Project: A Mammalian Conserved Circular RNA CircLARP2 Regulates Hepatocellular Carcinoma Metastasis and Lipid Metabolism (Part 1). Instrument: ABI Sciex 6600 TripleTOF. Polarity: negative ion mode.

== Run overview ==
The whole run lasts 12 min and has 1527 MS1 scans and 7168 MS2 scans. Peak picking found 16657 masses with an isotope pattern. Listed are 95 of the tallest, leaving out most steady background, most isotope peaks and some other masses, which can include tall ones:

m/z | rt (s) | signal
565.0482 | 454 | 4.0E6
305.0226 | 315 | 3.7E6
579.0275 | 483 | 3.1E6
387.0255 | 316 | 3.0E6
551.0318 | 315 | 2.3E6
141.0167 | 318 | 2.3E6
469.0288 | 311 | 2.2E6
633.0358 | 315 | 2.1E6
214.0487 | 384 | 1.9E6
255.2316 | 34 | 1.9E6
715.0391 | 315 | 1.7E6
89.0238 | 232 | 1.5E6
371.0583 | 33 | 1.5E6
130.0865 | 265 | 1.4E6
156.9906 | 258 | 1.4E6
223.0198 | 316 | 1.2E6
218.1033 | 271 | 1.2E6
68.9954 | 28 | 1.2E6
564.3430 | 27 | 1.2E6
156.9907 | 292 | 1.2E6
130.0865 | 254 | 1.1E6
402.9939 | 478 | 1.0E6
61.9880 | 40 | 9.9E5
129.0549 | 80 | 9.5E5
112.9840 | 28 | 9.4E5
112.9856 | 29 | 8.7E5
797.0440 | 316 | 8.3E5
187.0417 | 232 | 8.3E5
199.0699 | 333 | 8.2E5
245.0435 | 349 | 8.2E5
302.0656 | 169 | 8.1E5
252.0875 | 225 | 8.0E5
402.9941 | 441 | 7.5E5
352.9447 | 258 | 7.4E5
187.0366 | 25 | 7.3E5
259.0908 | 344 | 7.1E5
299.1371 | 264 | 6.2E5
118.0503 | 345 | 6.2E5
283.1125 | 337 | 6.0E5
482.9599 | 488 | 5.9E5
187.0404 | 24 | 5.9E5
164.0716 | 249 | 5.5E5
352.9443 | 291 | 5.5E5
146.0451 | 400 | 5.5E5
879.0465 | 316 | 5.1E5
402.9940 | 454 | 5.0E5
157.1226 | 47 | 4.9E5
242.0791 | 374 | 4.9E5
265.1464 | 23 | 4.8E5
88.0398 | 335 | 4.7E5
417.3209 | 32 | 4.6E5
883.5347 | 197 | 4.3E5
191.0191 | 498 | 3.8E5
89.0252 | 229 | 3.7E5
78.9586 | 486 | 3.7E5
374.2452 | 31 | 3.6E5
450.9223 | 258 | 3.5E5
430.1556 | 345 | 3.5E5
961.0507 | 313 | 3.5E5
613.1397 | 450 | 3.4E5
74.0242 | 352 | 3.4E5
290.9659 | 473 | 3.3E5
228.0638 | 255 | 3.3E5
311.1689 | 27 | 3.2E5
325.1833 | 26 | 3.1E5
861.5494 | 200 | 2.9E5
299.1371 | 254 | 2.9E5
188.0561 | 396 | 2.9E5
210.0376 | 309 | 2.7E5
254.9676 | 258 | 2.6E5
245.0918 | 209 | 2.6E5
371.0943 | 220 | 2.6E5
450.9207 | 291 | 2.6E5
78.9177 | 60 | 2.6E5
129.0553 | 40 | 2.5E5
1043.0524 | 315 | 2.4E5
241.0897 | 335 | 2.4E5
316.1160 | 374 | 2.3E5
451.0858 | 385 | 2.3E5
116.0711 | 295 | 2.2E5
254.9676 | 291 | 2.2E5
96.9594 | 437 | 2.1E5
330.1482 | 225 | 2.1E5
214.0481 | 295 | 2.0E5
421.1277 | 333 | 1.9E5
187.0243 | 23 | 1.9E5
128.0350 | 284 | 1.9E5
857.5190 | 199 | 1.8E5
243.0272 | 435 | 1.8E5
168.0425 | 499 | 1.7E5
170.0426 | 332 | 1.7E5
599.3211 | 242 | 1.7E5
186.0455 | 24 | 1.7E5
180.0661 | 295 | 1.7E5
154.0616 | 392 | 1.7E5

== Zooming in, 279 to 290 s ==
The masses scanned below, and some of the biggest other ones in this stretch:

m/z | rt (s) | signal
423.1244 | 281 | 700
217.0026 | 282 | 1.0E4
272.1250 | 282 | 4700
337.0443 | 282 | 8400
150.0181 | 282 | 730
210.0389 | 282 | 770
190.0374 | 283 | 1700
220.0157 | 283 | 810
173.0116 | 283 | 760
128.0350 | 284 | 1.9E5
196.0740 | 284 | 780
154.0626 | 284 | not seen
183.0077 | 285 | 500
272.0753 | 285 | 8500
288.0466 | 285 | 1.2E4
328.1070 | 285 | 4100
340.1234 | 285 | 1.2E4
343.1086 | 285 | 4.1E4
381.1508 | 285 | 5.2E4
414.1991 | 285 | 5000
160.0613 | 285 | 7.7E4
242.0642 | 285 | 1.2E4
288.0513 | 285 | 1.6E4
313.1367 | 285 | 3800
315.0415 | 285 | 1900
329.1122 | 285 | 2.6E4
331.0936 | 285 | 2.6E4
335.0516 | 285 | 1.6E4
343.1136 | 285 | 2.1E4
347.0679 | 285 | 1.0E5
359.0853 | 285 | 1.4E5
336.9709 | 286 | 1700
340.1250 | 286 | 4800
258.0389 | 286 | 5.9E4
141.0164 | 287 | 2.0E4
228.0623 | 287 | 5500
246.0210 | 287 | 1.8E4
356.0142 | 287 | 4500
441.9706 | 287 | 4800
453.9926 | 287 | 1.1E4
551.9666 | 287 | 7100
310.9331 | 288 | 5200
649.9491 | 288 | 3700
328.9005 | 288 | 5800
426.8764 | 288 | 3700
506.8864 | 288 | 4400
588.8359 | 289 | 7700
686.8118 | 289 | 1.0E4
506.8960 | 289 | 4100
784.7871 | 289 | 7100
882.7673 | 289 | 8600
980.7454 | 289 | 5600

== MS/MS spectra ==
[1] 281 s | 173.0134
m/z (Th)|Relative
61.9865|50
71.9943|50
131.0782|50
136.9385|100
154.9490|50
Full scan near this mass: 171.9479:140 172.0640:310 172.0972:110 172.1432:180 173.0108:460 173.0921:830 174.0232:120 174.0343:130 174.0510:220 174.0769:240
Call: Likely inorganic or metal-containing ion. The spectrum may be mixed.

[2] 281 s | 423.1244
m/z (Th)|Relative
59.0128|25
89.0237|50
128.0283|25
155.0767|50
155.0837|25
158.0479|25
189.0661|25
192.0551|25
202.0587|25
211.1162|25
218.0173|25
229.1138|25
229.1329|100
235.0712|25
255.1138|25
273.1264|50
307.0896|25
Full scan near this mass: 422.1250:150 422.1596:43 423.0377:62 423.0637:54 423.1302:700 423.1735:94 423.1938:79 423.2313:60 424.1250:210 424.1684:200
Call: Fragments with one fitting formula: 89.0237 C3H5O3-, 59.0128 C2H3O2-. Commonly read as 89.0237 (lactate), though other structures fit. Formula candidates: C19H23N2O7S- 0.32.

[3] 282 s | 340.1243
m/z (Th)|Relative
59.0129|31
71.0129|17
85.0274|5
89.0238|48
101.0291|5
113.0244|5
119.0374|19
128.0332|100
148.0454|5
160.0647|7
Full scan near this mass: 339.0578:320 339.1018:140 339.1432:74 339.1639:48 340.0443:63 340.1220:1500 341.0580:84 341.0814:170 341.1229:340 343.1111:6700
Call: C12H22NO10-; most likely C12H23NO10 as [M-H]-. No structure assigned.
Peaks:
59.0129 C2H3O2-
71.0129 C3H3O2-
89.0238 C3H5O3-
113.0244 C5H5O3-
Ranked candidates for C12H23NO10 [M-H]-:
Trehalosamine, NC1C(OC2OC(CO)C(O)C(O)C2O)OC(CO)C(O)C1O: 0.06
NC(C=O)C(OC1OC(CO)C(O)C(O)C1O)C(O)C(O)CO: 0.05
none of these: 0.89

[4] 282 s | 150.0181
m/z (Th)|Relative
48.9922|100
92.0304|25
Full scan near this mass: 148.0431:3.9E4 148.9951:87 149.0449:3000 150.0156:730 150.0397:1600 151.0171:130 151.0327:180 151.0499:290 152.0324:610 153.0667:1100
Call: Tentative composition C5H5NNaO3-. Another ion of the same compound would help confirm this. The spectrum may be mixed.

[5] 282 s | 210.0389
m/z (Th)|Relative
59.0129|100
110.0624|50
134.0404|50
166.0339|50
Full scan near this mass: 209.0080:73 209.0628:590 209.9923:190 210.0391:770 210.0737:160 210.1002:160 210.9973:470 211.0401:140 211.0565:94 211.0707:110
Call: The ion is C7H9NNaO5-. Another ion of the same compound would help confirm this.
Peaks:
59.0129 C2H3O2- loss of C5H6NNaO3

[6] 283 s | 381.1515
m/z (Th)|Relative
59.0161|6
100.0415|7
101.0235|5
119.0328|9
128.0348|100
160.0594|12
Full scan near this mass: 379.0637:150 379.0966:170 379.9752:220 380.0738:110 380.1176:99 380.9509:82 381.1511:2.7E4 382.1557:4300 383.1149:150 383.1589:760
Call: Fragments with one fitting formula: 100.0415 C4H6NO2-.

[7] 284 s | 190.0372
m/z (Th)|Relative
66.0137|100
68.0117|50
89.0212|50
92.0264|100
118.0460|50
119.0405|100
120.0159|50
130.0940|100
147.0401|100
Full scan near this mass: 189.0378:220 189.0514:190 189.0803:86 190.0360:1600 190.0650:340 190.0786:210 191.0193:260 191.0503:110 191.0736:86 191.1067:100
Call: Tentative composition C7H4N5O2-. Much of the strong signal is not assigned to this ion.

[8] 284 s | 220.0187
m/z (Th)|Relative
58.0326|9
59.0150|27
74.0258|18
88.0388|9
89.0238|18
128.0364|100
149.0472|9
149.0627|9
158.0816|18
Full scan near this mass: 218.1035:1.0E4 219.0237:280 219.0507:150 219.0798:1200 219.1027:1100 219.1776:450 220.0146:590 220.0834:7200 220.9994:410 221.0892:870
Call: No annotation.

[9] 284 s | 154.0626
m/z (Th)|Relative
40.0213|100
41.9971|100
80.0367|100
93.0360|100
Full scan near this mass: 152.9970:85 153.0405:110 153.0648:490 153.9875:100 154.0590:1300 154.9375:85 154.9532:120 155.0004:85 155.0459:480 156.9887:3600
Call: C6H8N3O2-; most likely C6H9N3O2 as [M-H]-. No structure assigned.
Peaks:
41.9971 CNO- loss of C5H8N2O
Ranked candidates for C6H9N3O2 [M-H]-:
histidine, NC(Cc1c[nH]cn1)C(=O)O: 0.36
none of these: 0.64

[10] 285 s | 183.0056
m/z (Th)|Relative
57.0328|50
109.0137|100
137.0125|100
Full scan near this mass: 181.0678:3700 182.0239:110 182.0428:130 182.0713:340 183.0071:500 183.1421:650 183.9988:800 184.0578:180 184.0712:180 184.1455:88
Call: Tentative composition C6H3N2O5-. The spectrum may be mixed.

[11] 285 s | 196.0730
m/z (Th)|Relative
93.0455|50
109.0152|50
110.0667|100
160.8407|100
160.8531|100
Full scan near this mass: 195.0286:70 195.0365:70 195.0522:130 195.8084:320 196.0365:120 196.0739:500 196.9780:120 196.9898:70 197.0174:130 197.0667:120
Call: The ion is C8H10N3O3-. This scan alone may not settle the call. Much of the strong signal is not assigned to this ion. The spectrum may be mixed.

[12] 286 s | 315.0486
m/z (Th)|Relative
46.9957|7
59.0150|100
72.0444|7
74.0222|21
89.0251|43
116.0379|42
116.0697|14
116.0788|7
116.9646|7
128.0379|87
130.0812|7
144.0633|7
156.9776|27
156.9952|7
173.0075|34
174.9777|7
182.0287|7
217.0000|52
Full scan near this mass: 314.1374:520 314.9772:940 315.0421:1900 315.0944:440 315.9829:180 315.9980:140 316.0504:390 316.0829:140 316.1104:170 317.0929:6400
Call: Formula candidates: C12H15N2O4S2- 0.61. The first would be C12H16N2O4S2 as [M-H]-. Under C12H15N2O4S2-: fragments: 217.0000 C8H9O3S2-, 182.0287 C8H8NO2S-, 156.9952 C6H5O3S-, 156.9776 C6H5OS2-, 116.9646 C3HO3S-, 89.0251 C3H5O3-, 72.0444 C3H6NO-, 59.0150 C2H3O2-, 46.9957 CH3S-.

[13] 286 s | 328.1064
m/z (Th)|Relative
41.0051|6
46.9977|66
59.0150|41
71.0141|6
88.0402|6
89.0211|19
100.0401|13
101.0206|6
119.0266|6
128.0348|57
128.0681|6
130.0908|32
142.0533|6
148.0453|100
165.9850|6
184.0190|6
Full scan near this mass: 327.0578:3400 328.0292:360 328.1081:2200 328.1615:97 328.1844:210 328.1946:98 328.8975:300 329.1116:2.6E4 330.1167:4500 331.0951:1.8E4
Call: Fragments with one fitting formula: 100.0401 C4H6NO2-, 88.0402 C3H6NO2-, 71.0141 C3H3O2-, 59.0150 C2H3O2-.

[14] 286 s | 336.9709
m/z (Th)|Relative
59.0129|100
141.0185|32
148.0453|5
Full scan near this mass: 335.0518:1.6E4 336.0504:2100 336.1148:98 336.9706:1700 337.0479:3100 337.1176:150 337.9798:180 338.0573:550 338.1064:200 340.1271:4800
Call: Probably not a sample metabolite as such: salt cluster ion, C8H12O8NaK2-. The spectrum may be mixed.

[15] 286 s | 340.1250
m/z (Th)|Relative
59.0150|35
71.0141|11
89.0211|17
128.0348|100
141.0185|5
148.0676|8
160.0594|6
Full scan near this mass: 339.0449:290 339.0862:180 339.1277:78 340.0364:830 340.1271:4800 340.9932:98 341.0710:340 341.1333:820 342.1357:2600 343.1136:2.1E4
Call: C12H22NO10-; most likely C12H23NO10 as [M-H]-. No structure assigned.
Peaks:
59.0150 C2H3O2-
71.0141 C3H3O2-
128.0348 C5H6NO3-
141.0185 C6H5O4-
Ranked candidates for C12H23NO10 [M-H]-:
Trehalosamine, NC1C(OC2OC(CO)C(O)C(O)C2O)OC(CO)C(O)C1O: 0.06
NC(C=O)C(OC1OC(CO)C(O)C(O)C1O)C(O)C(O)CO: 0.05
none of these: 0.89

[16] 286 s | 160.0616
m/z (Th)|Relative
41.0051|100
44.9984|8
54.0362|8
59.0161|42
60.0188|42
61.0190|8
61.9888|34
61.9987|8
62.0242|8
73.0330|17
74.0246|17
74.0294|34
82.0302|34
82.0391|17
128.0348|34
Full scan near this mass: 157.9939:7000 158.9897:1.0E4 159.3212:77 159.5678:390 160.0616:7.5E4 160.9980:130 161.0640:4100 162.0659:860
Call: The ion is C6H10NO4-. Much of the strong signal is not assigned to this ion.

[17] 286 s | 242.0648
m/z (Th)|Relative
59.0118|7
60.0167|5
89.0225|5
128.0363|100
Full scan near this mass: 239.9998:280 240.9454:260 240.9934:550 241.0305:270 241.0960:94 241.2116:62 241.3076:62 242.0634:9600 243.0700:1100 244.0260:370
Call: Appears at about the same time as scan 16, and together they fit one molecule, C6H11NO4, as [M-H]- there and [M-H+CH3COONa]- here. The ion is then C8H13NNaO6-.
Peaks:
128.0363 C5H6NO3- loss of C3H7NaO3

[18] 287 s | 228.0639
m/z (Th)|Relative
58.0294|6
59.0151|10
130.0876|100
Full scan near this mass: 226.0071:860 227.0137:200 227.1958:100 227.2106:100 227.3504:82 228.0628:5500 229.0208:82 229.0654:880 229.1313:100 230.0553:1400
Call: Mass differences fit H3PO4 to 130.0876. Formula candidates: C6H15NO6P- 0.65. Under C6H15NO6P-: peaks explained: 130.0876 C6H12NO2-, 59.0151 C2H3O2-, 58.0294 C2H4NO-.

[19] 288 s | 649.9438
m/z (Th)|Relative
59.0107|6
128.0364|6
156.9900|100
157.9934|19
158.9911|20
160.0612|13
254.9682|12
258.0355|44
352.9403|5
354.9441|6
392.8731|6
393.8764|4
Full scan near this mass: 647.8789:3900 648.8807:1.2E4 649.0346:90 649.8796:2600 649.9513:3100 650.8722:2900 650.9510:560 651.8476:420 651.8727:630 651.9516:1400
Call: Probably not a sample metabolite as such: salt cluster ion, C14H15NO12F6Na3K2-.

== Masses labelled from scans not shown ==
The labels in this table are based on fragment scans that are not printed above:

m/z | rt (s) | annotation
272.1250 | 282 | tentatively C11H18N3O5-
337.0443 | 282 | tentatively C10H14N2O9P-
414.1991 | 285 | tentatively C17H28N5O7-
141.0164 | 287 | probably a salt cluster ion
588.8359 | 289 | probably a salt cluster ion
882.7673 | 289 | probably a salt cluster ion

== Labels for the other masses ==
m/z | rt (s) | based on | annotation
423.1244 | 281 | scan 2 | not assigned
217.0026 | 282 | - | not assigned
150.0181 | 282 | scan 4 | tentatively C5H5NNaO3- (the spectrum may be mixed)
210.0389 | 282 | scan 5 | probably C7H9NNaO5-
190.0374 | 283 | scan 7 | tentatively C7H4N5O2- (the spectrum may be mixed)
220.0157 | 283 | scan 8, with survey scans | probably an isotope peak of 218.0183
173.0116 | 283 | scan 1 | probably an inorganic or metal-containing ion
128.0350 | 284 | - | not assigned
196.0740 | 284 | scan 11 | probably C8H10N3O3- (the spectrum may be mixed)
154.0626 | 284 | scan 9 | probably C6H9N3O2 [M-H]- (not in the survey scan, so doubtful)
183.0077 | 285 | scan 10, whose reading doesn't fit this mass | not assigned
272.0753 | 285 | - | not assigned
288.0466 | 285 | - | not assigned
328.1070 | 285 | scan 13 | not assigned
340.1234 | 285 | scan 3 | probably C12H23NO10 [M-H]-
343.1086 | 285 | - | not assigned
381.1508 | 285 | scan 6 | not assigned
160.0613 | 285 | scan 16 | probably C6H10NO4- (the spectrum may be mixed), which with 242.0642 and 343.1136 fits [M-H]- of C6H11NO4
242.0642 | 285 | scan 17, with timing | probably [M-H+CH3COONa]- of the molecule that gives 160.0613 (C6H11NO4)
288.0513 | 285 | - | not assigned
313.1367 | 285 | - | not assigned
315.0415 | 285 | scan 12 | not assigned
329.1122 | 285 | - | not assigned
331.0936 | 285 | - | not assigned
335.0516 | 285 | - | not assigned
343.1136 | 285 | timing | probably [2M+Na-2H]- of the molecule that gives 160.0613 (C6H11NO4)
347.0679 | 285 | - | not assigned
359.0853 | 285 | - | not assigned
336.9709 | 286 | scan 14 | probably a salt cluster ion
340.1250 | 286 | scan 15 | probably C12H23NO10 [M-H]-
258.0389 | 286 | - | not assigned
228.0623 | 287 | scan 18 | not assigned
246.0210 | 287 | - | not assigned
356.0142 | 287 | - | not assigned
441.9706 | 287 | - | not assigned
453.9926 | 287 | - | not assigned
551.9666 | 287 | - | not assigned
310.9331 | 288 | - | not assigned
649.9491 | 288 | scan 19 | probably a salt cluster ion
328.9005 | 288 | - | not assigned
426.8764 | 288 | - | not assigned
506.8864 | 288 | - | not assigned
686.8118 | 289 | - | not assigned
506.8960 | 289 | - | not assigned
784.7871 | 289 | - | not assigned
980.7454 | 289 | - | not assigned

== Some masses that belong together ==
- At 285 s, 3 masses probably come from one molecule, C6H11NO4: 160.0613 [M-H]-, 242.0642 [M-H+CH3COONa]- and 343.1136 [2M+Na-2H]-.